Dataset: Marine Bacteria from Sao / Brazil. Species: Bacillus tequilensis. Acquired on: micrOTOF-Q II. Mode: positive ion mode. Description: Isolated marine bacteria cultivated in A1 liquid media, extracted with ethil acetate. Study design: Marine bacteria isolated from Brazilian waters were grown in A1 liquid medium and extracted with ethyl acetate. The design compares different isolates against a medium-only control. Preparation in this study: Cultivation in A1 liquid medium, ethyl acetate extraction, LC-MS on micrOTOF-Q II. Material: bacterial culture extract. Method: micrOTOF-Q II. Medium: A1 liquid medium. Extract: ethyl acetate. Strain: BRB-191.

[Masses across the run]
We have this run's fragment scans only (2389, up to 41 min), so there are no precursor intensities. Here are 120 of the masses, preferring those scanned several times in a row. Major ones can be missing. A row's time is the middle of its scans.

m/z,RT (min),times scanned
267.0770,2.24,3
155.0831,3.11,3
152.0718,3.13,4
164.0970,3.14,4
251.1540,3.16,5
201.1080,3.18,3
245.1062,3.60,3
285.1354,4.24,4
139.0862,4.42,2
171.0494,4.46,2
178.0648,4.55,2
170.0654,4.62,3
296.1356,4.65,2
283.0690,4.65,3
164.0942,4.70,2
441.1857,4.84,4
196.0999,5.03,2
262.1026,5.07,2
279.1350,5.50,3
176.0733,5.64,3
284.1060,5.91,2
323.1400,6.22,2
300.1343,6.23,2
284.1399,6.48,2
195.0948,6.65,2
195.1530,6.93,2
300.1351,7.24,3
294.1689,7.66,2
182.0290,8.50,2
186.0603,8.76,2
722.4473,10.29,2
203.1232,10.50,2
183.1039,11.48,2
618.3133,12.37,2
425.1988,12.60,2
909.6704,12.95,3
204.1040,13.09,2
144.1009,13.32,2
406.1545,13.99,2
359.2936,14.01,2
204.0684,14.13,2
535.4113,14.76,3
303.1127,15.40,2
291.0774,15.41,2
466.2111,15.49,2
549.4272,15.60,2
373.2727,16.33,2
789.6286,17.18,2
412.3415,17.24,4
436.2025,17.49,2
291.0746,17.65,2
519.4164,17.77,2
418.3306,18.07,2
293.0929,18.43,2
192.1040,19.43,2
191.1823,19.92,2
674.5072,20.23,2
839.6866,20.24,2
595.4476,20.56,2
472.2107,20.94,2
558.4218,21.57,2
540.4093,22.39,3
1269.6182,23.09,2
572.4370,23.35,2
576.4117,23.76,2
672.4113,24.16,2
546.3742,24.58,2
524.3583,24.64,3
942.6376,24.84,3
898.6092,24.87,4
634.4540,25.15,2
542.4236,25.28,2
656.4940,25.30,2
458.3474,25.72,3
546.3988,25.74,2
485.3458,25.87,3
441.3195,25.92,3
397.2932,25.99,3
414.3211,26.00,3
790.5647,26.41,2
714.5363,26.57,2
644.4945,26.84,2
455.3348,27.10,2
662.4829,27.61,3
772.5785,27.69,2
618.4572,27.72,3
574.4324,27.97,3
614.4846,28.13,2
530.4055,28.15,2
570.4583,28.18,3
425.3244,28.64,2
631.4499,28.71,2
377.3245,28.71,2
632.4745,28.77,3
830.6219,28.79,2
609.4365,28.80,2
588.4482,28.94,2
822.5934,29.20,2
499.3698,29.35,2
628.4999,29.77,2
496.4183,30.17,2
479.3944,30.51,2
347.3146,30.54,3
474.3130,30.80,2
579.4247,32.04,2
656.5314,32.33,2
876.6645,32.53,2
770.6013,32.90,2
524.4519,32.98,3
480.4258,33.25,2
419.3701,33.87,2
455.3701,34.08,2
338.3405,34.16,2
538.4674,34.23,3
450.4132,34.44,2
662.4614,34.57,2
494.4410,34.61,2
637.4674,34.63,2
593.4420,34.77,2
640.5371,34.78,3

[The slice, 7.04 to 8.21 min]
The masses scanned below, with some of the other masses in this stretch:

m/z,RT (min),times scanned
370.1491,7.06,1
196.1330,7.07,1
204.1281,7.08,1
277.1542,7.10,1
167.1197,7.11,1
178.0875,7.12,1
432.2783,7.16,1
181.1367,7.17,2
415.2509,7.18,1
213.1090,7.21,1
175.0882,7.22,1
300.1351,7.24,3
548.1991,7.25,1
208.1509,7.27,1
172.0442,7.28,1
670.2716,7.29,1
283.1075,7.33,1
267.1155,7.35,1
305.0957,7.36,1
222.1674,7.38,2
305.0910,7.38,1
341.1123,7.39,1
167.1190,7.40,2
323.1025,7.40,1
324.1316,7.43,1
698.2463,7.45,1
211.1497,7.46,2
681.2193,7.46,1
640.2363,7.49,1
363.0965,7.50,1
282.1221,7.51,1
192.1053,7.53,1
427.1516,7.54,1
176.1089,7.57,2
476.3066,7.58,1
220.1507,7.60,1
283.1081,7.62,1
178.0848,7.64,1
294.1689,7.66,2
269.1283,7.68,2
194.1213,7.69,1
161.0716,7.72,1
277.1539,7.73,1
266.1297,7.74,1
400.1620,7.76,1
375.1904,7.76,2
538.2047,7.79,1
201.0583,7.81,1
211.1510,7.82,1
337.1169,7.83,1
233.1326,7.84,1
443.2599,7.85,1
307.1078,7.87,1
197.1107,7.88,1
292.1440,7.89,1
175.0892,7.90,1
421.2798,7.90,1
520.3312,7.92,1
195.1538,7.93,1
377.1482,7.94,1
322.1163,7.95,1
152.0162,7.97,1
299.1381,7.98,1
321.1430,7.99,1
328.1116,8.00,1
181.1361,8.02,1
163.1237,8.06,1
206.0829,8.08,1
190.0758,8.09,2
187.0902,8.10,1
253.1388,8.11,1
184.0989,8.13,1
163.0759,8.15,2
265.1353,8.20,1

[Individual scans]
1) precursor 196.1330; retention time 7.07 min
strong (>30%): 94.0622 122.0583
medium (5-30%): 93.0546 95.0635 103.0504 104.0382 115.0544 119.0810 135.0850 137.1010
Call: The ion is C11H18NO2+. Much of the strong signal is not assigned to this ion.

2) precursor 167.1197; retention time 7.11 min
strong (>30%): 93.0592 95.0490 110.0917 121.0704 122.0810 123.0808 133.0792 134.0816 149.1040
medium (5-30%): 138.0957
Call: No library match. No confident formula.

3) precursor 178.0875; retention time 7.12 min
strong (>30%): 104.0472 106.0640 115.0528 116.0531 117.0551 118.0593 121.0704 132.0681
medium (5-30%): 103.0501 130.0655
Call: Ion C10H12NO2+, likely [M+H]+ of C10H11NO2; structure open. (p = 0.91).
Peak formulas, by exact mass: 130.0655 C9H8N+ (CH4O2 lost); 115.0528 C9H7+ (CH5NO2 lost); 106.0640 C7H8N+ (C3H4O2 lost); 104.0472 C7H6N+ (C3H6O2 lost)

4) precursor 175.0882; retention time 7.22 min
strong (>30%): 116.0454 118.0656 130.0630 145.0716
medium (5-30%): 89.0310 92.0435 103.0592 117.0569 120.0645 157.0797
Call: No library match. No confident formula.

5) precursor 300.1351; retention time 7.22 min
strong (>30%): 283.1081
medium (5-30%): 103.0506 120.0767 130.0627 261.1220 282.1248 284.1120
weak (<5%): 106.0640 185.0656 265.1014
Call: Ion C16H18N3O3+, likely [M+H]+ of C16H17N3O3; structure open. A better scan would help confirm this. (p = 0.83).
Peak formulas, by exact mass: 283.1081 C16H15N2O3+ (NH3 lost); 282.1248 C16H16N3O2+ (H2O lost); 261.1220 C14H17N2O3+ (C2HN lost); 120.0767 C3H10N3O2+ (C13H8O lost); 103.0506 C3H7N2O2+ (C13H11NO lost)
Ranked candidates for C16H17N3O3 [M+H]+: O=C1C2CC3(O)c4ccccc4NC3N2C(=O)C2CCCN12, p=0.39; other, p=0.61

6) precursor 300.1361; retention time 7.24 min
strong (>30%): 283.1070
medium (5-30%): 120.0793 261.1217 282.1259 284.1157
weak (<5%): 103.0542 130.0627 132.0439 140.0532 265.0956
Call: Ion C16H18N3O3+, likely [M+H]+ of C16H17N3O3; structure open. A better scan would help confirm this. (p = 0.71).
Peak formulas, by exact mass: 283.1070 C16H15N2O3+ (NH3 lost); 261.1217 C14H17N2O3+ (C2HN lost); 120.0793 C8H10N+ (C8H8N2O3 lost); 103.0542 C8H7+ (C8H11N3O3 lost)
Ranked candidates for C16H17N3O3 [M+H]+: O=C1C2CC3(O)c4ccccc4NC3N2C(=O)C2CCCN12, p=0.35; other, p=0.65

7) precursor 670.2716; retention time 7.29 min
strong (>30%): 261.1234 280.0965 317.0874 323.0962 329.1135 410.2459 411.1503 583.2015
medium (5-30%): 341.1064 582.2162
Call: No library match. Formula candidates: C31H44NO15+ 0.22.

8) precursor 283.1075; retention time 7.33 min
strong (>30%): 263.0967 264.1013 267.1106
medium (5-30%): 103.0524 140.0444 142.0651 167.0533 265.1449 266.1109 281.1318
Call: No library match. No confident formula. By mass alone: 142.0651 C10H8N+.

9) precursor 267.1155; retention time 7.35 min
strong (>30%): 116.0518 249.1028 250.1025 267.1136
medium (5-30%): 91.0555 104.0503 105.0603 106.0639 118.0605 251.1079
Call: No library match. No confident formula. Precursor loses H2O to 249.1028, C6H10O5 to 105.0603.

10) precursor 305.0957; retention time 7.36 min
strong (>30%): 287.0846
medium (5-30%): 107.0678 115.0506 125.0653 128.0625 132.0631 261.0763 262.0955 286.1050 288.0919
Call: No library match. No confident formula. Precursor loses H2O to 287.0846. By mass alone: 132.0631 C5H10NO3+.

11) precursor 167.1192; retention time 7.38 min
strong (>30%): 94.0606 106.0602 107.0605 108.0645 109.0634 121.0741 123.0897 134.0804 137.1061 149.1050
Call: Ion C9H15N2O+, likely [M+H]+ of C9H14N2O; structure open. (p = 0.81).
Peak formulas, by exact mass: 149.1050 C9H13N2+ (H2O lost); 137.1061 C8H13N2+ (CH2O lost); 123.0897 C7H11N2+ (C2H4O lost); 121.0741 C7H9N2+ (C2H6O lost); 109.0634 C7H9O+ (C2H6N2 lost); 107.0605 C6H7N2+ (C3H8O lost)

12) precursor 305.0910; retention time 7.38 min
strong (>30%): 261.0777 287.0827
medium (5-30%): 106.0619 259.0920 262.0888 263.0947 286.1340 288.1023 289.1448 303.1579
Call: Ion formula probably C16H14N2NaO3+. This ion alone may not settle the call.

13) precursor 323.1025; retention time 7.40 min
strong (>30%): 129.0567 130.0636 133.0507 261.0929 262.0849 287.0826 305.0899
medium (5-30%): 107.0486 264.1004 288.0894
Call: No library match. No confident formula. Precursor loses H2O to 305.0899.

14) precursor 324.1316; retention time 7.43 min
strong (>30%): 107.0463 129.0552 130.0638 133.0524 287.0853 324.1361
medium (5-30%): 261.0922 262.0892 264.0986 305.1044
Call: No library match. Formula candidates: C18H18N3O3+ 0.10.

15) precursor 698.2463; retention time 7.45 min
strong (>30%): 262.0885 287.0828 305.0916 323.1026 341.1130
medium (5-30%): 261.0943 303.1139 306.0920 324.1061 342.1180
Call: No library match. Formula candidates: C28H44NO19+ 0.18; C35H40NO14+ 0.10.

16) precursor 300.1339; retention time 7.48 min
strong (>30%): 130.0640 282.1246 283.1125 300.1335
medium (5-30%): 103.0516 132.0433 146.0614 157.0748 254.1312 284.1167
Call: The ion is C16H18N3O3+. (p = 0.99).
Peak formulas, by exact mass: 300.1335 C16H18N3O3+ (precursor); 282.1246 C16H16N3O2+ (H2O lost); 157.0748 C10H9N2+ (C6H9NO3 lost); 132.0433 C8H6NO+ (C8H12N2O2 lost); 130.0640 C9H8N+ (C7H10N2O3 lost)

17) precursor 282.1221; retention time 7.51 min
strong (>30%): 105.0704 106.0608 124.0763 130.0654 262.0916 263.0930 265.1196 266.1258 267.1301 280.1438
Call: Ion formula probably C16H16N3O2+. This ion alone may not settle the call.

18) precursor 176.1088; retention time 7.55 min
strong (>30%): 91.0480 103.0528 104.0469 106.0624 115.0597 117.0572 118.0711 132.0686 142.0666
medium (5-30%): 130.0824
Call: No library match. No confident formula.

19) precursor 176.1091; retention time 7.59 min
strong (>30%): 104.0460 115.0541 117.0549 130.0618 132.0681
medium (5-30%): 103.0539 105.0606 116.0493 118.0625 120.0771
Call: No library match. No confident formula.

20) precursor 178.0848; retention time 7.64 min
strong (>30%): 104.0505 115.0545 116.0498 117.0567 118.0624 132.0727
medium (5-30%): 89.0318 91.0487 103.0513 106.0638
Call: Ion C10H12NO2+, likely [M+H]+ of C10H11NO2; structure open. (p = 0.89).
Peak formulas, by exact mass: 116.0498 C8H6N+ (C2H6O2 lost); 115.0545 C9H7+ (CH5NO2 lost); 106.0638 C7H8N+ (C3H4O2 lost); 104.0505 C7H6N+ (C3H6O2 lost)

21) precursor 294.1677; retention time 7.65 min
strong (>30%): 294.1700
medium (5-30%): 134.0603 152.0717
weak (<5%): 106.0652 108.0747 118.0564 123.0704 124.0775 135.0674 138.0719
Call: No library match. No confident formula. By mass alone: 106.0652 C7H8N+.

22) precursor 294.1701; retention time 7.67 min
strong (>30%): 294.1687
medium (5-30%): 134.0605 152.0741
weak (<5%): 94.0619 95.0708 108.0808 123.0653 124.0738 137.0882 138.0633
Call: Ion formula probably C16H24NO4+. (p = 0.63).
Peak formulas, by exact mass: 294.1687 C16H24NO4+ (precursor); 134.0605 C8H8NO+ (C8H16O3 lost); 124.0738 C7H10NO+ (C9H14O3 lost); 123.0653 C4H11O4+ (C12H13N lost); 108.0808 C7H10N+ (C9H14O4 lost)

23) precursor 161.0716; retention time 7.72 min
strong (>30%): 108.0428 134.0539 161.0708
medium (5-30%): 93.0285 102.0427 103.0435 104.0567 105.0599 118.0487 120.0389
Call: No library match. No confident formula.

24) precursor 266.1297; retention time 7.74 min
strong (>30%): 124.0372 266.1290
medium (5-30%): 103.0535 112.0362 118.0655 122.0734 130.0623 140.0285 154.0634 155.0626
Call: Ion formula probably C16H16N3O+.

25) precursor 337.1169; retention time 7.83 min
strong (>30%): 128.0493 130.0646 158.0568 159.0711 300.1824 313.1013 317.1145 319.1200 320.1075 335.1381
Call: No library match. No confident formula. By mass alone: 128.0493 C9H6N+.

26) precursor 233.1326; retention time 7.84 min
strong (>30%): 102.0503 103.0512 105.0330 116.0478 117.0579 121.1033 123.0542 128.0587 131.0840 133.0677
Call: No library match. Formula candidates: C10H21N2O2S+ 0.23.

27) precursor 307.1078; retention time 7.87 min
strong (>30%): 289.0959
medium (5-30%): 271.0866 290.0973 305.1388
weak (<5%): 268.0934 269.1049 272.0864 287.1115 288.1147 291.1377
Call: Ion C18H15N2O3+, likely [M+H]+ of C18H14N2O3; structure open. (p = 0.80).
Peak formulas, by exact mass: 289.0959 C18H13N2O2+ (H2O lost); 271.0866 C18H11N2O+ (2 H2O lost)

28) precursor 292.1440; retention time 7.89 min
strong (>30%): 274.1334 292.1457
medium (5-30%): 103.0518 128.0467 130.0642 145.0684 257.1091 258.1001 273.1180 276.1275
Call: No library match. No confident formula. Precursor loses H2O to 274.1334.

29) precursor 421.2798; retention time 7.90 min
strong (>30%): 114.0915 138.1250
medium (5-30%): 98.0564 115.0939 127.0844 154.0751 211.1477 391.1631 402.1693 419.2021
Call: Ion formula probably C22H37N4O4+. (p = 0.65).
Peak formulas, by exact mass: 211.1477 C16H19+; 127.0844 C6H11N2O+; 114.0915 C6H12NO+

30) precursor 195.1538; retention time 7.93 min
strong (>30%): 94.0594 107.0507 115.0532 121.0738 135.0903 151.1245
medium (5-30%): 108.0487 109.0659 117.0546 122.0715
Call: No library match. No confident formula.

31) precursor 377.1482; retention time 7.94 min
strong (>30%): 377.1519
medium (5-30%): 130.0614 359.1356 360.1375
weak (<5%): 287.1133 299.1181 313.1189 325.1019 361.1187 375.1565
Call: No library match. No confident formula. Precursor loses H2O to 359.1356.

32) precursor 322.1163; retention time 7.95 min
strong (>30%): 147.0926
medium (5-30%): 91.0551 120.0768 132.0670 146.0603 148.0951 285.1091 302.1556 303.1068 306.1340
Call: Ion C16H17N3NaO3+, likely [M+Na]+ of C16H17N3O3; structure open. This ion alone may not settle the call. (p = 0.72).
Peak formulas, by exact mass: 147.0926 C9H11N2+ (C7H6NNaO3 lost); 146.0603 C9H8NO+ (C7H9N2NaO2 lost); 91.0551 C7H7+

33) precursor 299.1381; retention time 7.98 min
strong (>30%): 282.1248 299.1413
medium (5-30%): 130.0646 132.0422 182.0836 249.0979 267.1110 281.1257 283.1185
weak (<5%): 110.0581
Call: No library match. No confident formula. Precursor loses H2O to 281.1257, CH4O to 267.1110.

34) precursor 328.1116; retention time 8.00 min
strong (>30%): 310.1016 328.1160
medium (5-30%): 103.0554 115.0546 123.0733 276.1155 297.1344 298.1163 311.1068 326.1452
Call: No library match. Formula candidates: C17H18N3O2S+ 0.62. The first would be C17H17N3O2S as [M+H]+. If C17H18N3O2S+: peaks explained: 310.1016 C17H16N3OS+, 115.0546 C9H7+. Precursor loses H2O to 310.1016.

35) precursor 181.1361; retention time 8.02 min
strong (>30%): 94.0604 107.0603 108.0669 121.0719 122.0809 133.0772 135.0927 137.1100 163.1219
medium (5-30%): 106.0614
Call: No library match. No confident formula. Precursor loses C2H6O to 135.0927.

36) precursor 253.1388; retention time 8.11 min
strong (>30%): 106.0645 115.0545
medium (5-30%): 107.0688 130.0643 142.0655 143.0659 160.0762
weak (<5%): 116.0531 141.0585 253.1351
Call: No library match. Formula candidates: C13H21N2OS+ 0.16.

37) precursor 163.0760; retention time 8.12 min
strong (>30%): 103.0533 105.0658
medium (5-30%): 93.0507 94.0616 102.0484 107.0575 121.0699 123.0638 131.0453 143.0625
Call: Ion formula probably C10H11O2+. (p = 0.83).
Peak formulas, by exact mass: 103.0533 C8H7+ (C2H4O2 lost)
Ranked candidates for C10H10O2 [M+H]+: Methylcinnamate, COC(=O)C=Cc1ccccc1, p=0.34; 2-Methoxy-4-allylidene-2,5-cyclohexadiene-1-one, C=CC=C1C=CC(=O)C(OC)=C1, p=0.08; other, p=0.58

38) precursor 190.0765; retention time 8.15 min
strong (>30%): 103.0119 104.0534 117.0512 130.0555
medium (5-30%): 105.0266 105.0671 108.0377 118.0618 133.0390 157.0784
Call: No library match. No confident formula. Precursor loses C2H4O2 to 130.0555.

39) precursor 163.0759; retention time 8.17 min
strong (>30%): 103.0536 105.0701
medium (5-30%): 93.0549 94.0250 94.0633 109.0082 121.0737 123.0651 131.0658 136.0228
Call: Ion C10H11O2+, likely [M+H]+ of C10H10O2; structure open. (p = 0.81).
Peak formulas, by exact mass: 105.0701 C8H9+ (C2H2O2 lost); 103.0536 C8H7+ (C2H4O2 lost)

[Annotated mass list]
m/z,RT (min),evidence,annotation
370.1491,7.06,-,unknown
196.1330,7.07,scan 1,probably C11H18NO2+ (the spectrum may be mixed)
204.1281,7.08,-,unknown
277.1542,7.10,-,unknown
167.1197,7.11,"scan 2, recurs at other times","unknown (perhaps background, or a peak's tail)"
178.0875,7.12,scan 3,probably C10H11NO2 [M+H]+
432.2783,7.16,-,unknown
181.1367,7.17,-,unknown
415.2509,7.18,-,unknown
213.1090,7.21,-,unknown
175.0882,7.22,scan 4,unknown
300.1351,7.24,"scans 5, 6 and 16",probably C16H17N3O3 [M+H]+
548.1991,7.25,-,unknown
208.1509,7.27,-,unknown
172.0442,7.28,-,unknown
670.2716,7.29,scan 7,unknown
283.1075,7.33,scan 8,unknown
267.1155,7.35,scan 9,unknown
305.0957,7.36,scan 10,unknown
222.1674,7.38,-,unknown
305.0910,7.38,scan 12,tentatively C16H14N2NaO3+
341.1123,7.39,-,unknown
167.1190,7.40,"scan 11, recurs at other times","probably C9H14N2O [M+H]+ (perhaps background, or a peak's tail)"
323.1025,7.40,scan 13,unknown
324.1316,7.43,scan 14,unknown
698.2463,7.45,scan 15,unknown
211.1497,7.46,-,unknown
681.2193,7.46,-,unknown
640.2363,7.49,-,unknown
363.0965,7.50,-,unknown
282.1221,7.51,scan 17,tentatively C16H16N3O2+
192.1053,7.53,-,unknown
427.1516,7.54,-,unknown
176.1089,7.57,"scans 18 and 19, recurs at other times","unknown (perhaps background, or a peak's tail)"
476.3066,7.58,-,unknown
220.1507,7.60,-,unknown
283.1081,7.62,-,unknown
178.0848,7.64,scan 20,probably C10H11NO2 [M+H]+
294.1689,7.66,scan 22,tentatively C16H24NO4+
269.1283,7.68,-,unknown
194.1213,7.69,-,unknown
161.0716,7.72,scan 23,unknown
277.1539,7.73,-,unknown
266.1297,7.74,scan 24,tentatively C16H16N3O+
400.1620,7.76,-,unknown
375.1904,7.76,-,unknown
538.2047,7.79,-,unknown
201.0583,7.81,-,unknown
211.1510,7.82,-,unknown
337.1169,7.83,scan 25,unknown
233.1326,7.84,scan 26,unknown
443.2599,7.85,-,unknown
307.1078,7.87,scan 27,probably C18H14N2O3 [M+H]+
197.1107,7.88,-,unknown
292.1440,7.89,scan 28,unknown
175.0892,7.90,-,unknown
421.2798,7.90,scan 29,tentatively C22H37N4O4+
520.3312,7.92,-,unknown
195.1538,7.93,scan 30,unknown
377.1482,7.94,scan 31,unknown
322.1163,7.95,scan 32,probably C16H17N3O3 [M+Na]+
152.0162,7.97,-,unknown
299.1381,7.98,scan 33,unknown
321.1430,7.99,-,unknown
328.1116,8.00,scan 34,unknown
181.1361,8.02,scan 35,unknown
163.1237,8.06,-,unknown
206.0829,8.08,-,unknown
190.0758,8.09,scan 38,unknown
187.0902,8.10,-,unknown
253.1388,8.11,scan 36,unknown
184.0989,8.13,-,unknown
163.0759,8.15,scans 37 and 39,probably C10H10O2 [M+H]+
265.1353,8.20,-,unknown